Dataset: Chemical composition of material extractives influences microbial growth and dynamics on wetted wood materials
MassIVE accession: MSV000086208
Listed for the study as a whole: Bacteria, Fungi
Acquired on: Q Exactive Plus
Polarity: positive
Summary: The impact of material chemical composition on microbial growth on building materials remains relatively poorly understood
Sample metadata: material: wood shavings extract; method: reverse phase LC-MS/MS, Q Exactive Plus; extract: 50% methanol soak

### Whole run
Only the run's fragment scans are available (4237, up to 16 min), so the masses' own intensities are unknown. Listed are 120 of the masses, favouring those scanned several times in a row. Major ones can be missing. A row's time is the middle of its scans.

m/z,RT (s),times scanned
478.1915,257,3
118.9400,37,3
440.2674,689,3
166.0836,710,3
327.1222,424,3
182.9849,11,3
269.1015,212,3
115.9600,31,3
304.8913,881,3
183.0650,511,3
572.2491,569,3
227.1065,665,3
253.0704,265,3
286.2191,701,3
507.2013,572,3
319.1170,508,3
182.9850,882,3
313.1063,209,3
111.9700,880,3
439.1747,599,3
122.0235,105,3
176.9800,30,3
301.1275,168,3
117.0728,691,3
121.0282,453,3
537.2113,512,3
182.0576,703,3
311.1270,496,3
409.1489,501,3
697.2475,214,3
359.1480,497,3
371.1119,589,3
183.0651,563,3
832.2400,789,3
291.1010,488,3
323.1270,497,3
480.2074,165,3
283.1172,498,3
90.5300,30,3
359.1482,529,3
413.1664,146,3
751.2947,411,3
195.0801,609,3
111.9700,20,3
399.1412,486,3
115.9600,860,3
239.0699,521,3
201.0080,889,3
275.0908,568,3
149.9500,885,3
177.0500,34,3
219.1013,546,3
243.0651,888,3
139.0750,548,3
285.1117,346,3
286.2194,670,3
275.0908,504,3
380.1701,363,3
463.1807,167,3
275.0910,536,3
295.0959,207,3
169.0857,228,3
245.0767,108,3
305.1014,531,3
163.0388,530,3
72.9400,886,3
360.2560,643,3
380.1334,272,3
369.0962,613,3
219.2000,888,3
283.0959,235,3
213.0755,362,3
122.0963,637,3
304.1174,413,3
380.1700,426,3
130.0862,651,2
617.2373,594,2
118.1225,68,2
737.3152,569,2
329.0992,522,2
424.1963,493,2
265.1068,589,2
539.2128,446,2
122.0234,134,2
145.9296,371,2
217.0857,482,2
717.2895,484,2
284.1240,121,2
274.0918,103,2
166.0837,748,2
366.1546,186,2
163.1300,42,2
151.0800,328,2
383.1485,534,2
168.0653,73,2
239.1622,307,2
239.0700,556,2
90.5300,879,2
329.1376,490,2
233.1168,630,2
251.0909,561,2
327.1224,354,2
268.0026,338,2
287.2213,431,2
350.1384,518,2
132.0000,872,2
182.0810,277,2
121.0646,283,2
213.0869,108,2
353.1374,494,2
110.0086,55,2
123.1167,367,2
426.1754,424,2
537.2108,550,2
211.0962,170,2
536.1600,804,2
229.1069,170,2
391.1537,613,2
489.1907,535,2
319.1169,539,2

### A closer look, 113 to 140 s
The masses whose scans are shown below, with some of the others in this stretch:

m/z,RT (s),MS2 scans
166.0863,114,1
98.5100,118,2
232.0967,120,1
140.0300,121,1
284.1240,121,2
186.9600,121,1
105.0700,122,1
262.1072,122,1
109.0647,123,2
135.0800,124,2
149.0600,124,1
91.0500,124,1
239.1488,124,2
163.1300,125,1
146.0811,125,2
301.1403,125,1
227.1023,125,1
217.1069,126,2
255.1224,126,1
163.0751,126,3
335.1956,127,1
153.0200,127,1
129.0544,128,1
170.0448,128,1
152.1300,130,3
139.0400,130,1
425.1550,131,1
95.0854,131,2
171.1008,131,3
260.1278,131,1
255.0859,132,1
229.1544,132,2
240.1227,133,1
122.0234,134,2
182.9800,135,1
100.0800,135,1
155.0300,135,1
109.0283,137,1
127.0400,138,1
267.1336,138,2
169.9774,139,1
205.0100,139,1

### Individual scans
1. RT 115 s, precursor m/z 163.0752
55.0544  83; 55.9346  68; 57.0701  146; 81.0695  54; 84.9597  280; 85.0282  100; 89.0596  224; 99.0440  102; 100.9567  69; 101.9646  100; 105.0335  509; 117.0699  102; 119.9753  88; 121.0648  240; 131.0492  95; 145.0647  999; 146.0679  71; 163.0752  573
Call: Ion formula C10H11O2+; adduct and structure open. May be an in-source fragment.
Assigned peaks:
163.0752 C10H11O2+ (precursor)
145.0647 C10H9O+
131.0492 C9H7O+
121.0648 C8H9O+
117.0699 C9H9+
105.0335 C7H5O+
99.0440 C5H7O2+
85.0282 C4H5O2+
81.0695 C6H9+
55.0544 C4H7+

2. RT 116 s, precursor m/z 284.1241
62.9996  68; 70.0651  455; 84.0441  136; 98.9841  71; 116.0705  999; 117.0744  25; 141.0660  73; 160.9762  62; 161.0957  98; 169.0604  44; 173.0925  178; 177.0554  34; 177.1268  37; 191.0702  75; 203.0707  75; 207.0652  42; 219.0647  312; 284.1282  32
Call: Likely formula C12H17N3O5 ([M+H]+, ion C12H18N3O5+).
Chance of each structure:
O=C1CCC(C(=O)NCC(=O)N2CCCC2C(=O)O)N1 as [M+H]+, p=0.52
Glu-Gly-Pro, NC(CCC(=O)O)C(=O)NCC(=O)N1CCCC1C(=O)O as [M+H-H2O]+, p=0.04
something else, p=0.44
Assigned peaks:
207.0652 C11H11O4+
191.0702 C11H11O3+
173.0925 C7H13N2O3+
169.0604 C7H9N2O3+
161.0957 C11H13O+
141.0660 C6H9N2O2+
116.0705 C5H10NO2+
84.0441 C4H6NO+
70.0651 C4H8N+

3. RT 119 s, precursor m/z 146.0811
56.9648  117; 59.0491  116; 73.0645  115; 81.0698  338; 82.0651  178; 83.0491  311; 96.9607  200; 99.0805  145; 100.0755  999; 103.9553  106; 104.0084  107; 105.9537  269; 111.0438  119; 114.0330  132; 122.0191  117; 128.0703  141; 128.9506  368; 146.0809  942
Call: Likely formula C6H11NO3 ([M+H]+, ion C6H12NO3+).

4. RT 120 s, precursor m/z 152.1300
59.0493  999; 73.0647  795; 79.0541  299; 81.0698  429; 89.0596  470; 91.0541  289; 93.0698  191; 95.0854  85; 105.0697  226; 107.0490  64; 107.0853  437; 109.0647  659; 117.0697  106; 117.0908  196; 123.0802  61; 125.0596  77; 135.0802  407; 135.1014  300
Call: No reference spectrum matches. No formula scored well. Fragments with one fitting formula: 107.0853 C8H11+, 95.0854 C7H11+, 93.0698 C7H9+, 81.0698 C6H9+, 79.0541 C6H7+.

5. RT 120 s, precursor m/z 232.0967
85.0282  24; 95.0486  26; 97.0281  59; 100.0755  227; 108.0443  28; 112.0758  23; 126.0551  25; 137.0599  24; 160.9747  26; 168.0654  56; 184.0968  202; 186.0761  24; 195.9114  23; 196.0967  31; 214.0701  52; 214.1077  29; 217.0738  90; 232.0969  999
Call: Ion formula probably C13H14NO3+.
Assigned peaks:
232.0969 C13H14NO3+ (precursor)
168.0654 C8H10NO3+
137.0599 C8H9O2+
126.0551 C6H8NO2+
112.0758 C6H10NO+
108.0443 C6H6NO+
100.0755 C5H10NO+
97.0281 C5H5O2+
95.0486 C6H7O+
85.0282 C4H5O2+

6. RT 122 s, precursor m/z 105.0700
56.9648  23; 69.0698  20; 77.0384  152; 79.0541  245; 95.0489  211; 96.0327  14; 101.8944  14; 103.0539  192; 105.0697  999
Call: Ion formula C8H9+; adduct and structure open.

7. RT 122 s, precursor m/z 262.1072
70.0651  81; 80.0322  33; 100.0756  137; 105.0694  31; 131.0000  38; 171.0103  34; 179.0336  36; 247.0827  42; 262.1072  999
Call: Ion formula probably C14H16NO4+.
Chance of each structure for C14H15NO4 [M+H]+:
oxazorone, O=c1cc(CN2CCOCC2)c2ccc(O)cc2o1, p=0.39
something else, p=0.61
Assigned peaks:
262.1072 C14H16NO4+ (precursor)
179.0336 C9H7O4+
105.0694 C8H9+
100.0756 C5H10NO+
70.0651 C4H8N+

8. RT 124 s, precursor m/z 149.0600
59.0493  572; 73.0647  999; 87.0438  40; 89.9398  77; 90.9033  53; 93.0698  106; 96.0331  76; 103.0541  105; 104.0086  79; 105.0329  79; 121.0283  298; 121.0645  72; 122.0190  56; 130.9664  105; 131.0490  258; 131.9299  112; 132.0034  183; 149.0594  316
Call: Ion formula C9H9O2+; adduct and structure open.

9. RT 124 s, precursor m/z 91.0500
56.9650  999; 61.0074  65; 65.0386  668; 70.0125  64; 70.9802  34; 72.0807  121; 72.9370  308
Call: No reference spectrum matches. No formula scored well.

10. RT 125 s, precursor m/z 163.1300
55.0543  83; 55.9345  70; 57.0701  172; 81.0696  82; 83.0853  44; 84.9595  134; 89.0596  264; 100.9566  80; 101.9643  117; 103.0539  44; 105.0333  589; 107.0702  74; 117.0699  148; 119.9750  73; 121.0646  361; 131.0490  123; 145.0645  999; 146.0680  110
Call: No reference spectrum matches. No formula scored well. Fragments with one fitting formula: 89.0596 C4H9O2+.

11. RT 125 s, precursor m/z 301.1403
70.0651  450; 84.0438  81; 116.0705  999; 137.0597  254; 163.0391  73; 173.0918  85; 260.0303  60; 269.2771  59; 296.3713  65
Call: Likely formula C13H20N2O6 ([M+H]+, ion C13H21N2O6+). Class: Carboxylic acids and derivatives.
Chance of each structure for C13H20N2O6 [M+H]+:
CCC(C)C(NC(=O)C(=O)O)C(=O)N1CCCC1C(=O)O (in silico), p=0.07
CC(C)CC(NC(=O)C(=O)O)C(=O)N1CCCC1C(=O)O (in silico), p=0.04
something else, p=0.89
Assigned peaks:
173.0918 C7H13N2O3+
163.0391 C9H7O3+
137.0597 C8H9O2+
116.0705 C5H10NO2+
84.0438 C4H6NO+
70.0651 C4H8N+

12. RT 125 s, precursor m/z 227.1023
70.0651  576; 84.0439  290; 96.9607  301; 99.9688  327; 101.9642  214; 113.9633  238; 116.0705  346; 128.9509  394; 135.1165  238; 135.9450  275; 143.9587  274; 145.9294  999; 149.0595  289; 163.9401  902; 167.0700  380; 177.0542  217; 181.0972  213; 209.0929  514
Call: Ion formula probably C10H15N2O4+. Another ion of the same compound would help confirm this. Some main peaks are unassigned, so the spectrum may be mixed.

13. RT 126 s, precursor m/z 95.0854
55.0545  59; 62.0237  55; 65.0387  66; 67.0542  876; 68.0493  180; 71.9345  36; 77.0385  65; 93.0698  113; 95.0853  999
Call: Ion formula C7H11+; adduct and structure open. May be an in-source fragment.
Assigned peaks:
95.0853 C7H11+ (precursor)
67.0542 C5H7+
65.0387 C5H5+
55.0545 C4H7+

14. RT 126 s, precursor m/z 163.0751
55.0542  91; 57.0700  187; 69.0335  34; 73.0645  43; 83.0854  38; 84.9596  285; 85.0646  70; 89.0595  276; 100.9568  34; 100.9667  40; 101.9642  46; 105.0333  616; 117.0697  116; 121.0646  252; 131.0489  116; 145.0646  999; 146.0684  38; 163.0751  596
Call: Ion formula C10H11O2+; adduct and structure open.
Assigned peaks:
163.0751 C10H11O2+ (precursor)
145.0646 C10H9O+
131.0489 C9H7O+
121.0646 C8H9O+
117.0697 C9H9+
105.0333 C7H5O+
55.0542 C4H7+

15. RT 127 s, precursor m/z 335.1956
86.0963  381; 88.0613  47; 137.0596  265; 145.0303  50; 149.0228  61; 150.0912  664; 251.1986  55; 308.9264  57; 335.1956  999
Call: Ion formula probably C18H27N2O4+.
Assigned peaks:
335.1956 C18H27N2O4+ (precursor)
251.1986 C16H27O2+
150.0912 C9H12NO+
149.0228 C8H5O3+
137.0596 C8H9O2+
86.0963 C5H12N+

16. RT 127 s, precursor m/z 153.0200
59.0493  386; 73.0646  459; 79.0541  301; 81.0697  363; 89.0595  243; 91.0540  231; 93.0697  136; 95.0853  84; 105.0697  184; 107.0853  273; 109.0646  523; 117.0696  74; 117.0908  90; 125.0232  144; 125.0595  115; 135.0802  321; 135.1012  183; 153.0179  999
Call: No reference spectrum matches. No formula scored well. Fragments with one fitting formula: 89.0595 C4H9O2+, 59.0493 C3H7O+.

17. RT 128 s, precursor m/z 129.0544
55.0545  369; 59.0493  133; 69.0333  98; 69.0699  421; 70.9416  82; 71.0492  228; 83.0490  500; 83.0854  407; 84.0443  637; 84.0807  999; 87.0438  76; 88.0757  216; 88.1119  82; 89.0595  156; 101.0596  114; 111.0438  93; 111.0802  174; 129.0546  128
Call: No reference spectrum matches. No formula scored well. Precursor loses CO to 101.0596, CH2O2 to 83.0490, C2H2O3 to 55.0545. Fragments with one fitting formula: 89.0595 C4H9O2+, 87.0438 C4H7O2+, 84.0443 C4H6NO+, 69.0699 C5H9+, 59.0493 C3H7O+, 55.0545 C4H7+.

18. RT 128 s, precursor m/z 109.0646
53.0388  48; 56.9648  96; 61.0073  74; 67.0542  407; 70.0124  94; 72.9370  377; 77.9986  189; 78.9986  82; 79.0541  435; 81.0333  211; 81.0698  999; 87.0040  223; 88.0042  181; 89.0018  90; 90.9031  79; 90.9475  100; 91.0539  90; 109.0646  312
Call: Ion formula probably C7H9O+. The call may need more than this one scan.
Assigned peaks:
109.0646 C7H9O+ (precursor)
91.0539 C7H7+
81.0698 C6H9+
81.0333 C5H5O+
79.0541 C6H7+
67.0542 C5H7+
53.0388 C4H5+

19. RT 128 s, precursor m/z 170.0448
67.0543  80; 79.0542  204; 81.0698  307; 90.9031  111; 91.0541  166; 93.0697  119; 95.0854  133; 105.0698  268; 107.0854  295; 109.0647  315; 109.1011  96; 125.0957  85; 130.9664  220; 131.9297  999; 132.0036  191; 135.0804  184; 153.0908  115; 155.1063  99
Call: Ion formula probably C7H8NO4+. Another ion of the same compound would help confirm this. Some main peaks are unassigned, so the spectrum may be mixed.

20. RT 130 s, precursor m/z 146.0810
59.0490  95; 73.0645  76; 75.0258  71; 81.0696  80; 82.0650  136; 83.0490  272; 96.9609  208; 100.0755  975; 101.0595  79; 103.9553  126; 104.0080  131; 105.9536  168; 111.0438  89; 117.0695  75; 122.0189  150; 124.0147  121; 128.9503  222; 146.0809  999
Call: Likely formula C6H11NO3 ([M+H]+, ion C6H12NO3+). Class: Carboxylic acids and derivatives.
Assigned peaks:
146.0809 C6H12NO3+ (precursor)
111.0438 C6H7O2+
101.0595 C5H9O2+
100.0755 C5H10NO+
83.0490 C5H7O+
82.0650 C5H8N+
73.0645 C4H9O+
59.0490 C3H7O+

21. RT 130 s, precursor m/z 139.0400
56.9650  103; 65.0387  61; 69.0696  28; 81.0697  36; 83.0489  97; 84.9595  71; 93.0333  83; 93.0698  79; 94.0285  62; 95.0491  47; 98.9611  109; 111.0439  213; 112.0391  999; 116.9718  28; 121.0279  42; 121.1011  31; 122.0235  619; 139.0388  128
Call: Likely formula C7H6O3 ([M+H]+, ion C7H7O3+). Some main peaks are unassigned, so the spectrum may be mixed.

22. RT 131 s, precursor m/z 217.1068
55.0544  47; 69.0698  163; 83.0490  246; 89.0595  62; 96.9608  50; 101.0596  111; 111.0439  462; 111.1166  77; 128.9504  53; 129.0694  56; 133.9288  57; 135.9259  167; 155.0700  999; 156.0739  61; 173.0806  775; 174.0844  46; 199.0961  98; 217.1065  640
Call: Ion formula C10H17O5+; adduct and structure open.
Assigned peaks:
217.1065 C10H17O5+ (precursor)
199.0961 C10H15O4+
173.0806 C8H13O4+
155.0700 C8H11O3+
111.1166 C8H15+
111.0439 C6H7O2+
101.0596 C5H9O2+
89.0595 C4H9O2+
83.0490 C5H7O+
69.0698 C5H9+
55.0544 C4H7+

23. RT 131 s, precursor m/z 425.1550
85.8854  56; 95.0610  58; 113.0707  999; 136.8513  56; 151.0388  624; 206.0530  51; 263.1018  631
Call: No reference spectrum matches. Candidate ion formulas, none certain: C19H25N2O9+ 0.16. Precursor loses C6H10O5 to 263.1018. Fragments with one fitting formula: 113.0707 C5H9N2O+, 95.0610 C5H7N2+.

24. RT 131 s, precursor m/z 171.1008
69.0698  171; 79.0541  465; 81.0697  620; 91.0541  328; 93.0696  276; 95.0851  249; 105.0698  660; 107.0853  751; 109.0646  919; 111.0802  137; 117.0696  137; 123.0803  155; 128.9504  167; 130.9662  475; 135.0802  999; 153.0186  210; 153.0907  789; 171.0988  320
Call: Ion formula C9H15O3+; adduct and structure open.
Assigned peaks:
153.0907 C9H13O2+
135.0802 C9H11O+
123.0803 C8H11O+
117.0696 C9H9+
111.0802 C7H11O+
109.0646 C7H9O+
107.0853 C8H11+
105.0698 C8H9+
95.0851 C7H11+
93.0696 C7H9+
91.0541 C7H7+
81.0697 C6H9+
79.0541 C6H7+
69.0698 C5H9+

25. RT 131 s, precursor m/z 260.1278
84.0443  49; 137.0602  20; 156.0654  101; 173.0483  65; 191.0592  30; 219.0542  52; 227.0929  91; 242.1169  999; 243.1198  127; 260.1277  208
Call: Likely formula C15H17NO3 ([M+H]+, ion C15H18NO3+).
Chance of each structure for C15H17NO3 [M+H]+:
4-[1-hydroxy-2-(N-methylanilino)ethyl]benzene-1,2-diol, CN(CC(O)c1ccc(O)c(O)c1)c1ccccc1, p=0.14
something else, p=0.86
Assigned peaks:
260.1277 C15H18NO3+ (precursor)
242.1169 C15H16NO2+
156.0654 C7H10NO3+
84.0443 C4H6NO+

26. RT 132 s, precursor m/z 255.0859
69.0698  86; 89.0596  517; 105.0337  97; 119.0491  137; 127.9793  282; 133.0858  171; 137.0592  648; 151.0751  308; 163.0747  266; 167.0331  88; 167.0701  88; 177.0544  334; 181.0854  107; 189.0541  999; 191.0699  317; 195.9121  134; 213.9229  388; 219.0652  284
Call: Ion formula probably C12H15O6+.
Assigned peaks:
219.0652 C12H11O4+
191.0699 C11H11O3+
189.0541 C11H9O3+
181.0854 C10H13O3+
177.0544 C10H9O3+
167.0701 C9H11O3+
167.0331 C8H7O4+
163.0747 C10H11O2+
151.0751 C9H11O2+
137.0592 C8H9O2+
119.0491 C8H7O+
105.0337 C7H5O+
89.0596 C4H9O2+
69.0698 C5H9+

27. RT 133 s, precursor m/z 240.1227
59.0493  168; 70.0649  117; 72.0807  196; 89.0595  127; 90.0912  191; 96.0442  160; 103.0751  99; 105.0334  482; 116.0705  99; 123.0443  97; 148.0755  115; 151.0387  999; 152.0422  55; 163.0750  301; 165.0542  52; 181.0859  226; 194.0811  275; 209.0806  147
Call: Ion formula probably C12H18NO4+.
Assigned peaks:
209.0806 C11H13O4+
194.0811 C10H12NO3+
181.0859 C10H13O3+
165.0542 C9H9O3+
163.0750 C10H11O2+
151.0387 C8H7O3+
148.0755 C9H10NO+
123.0443 C7H7O2+
116.0705 C5H10NO2+
105.0334 C7H5O+
103.0751 C5H11O2+
96.0442 C5H6NO+
90.0912 C4H12NO+
89.0595 C4H9O2+
72.0807 C4H10N+
70.0649 C4H8N+
59.0493 C3H7O+

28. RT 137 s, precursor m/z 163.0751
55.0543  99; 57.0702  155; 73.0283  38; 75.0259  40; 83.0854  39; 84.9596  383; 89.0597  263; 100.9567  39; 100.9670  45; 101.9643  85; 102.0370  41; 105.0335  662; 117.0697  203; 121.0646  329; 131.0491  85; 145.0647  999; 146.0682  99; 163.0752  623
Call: Ion formula C10H11O2+; adduct and structure open. May be an in-source fragment.
Assigned peaks:
163.0752 C10H11O2+ (precursor)
145.0647 C10H9O+
131.0491 C9H7O+
121.0646 C8H9O+
117.0697 C9H9+
105.0335 C7H5O+
55.0543 C4H7+

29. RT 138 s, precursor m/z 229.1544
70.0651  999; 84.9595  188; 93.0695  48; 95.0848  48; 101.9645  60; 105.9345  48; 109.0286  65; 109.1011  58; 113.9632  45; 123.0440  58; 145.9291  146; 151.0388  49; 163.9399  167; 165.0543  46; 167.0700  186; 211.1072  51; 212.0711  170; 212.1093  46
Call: Ion formula probably C11H21N2O3+.
Assigned peaks:
123.0440 C7H7O2+
109.1011 C8H13+
109.0286 C6H5O2+
95.0848 C7H11+
93.0695 C7H9+
70.0651 C4H8N+

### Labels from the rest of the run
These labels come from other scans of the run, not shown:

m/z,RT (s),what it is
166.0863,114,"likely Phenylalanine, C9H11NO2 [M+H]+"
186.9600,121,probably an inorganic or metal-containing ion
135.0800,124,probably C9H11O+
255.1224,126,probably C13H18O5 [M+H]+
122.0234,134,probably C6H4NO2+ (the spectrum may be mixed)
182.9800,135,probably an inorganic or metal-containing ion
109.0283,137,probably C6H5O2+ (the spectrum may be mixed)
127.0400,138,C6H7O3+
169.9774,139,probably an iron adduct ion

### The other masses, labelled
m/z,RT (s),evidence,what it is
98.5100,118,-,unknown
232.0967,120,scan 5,tentatively C13H14NO3+
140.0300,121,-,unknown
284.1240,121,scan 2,probably C12H17N3O5 [M+H]+
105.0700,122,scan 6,probably C8H9+
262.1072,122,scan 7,tentatively C14H16NO4+
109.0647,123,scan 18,tentatively C7H9O+
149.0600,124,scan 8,probably C9H9O2+
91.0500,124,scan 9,unknown
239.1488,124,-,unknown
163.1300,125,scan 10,unknown
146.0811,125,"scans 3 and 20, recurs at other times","probably C6H11NO3 [M+H]+ (perhaps background, or a peak's tail)"
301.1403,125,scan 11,probably C13H20N2O6 [M+H]+
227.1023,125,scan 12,tentatively C10H15N2O4+ (the spectrum may be mixed)
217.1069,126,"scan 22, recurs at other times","C10H17O5+ (perhaps background, or a peak's tail)"
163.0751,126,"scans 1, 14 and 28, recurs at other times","C10H11O2+ (perhaps background, or a peak's tail)"
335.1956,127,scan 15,tentatively C18H27N2O4+
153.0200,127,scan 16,unknown
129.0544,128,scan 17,unknown
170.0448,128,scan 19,tentatively C7H8NO4+ (the spectrum may be mixed)
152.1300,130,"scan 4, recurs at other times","unknown (perhaps background, or a peak's tail)"
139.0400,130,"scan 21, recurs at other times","probably C7H6O3 [M+H]+ (the spectrum may be mixed) (perhaps background, or a peak's tail)"
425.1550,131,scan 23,unknown
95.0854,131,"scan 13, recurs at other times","C7H11+ (perhaps background, or a peak's tail)"
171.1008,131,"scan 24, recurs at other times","C9H15O3+ (perhaps background, or a peak's tail)"
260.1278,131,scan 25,probably C15H17NO3 [M+H]+
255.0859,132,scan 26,tentatively C12H15O6+
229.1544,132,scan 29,tentatively C11H21N2O3+
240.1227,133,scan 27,tentatively C12H18NO4+
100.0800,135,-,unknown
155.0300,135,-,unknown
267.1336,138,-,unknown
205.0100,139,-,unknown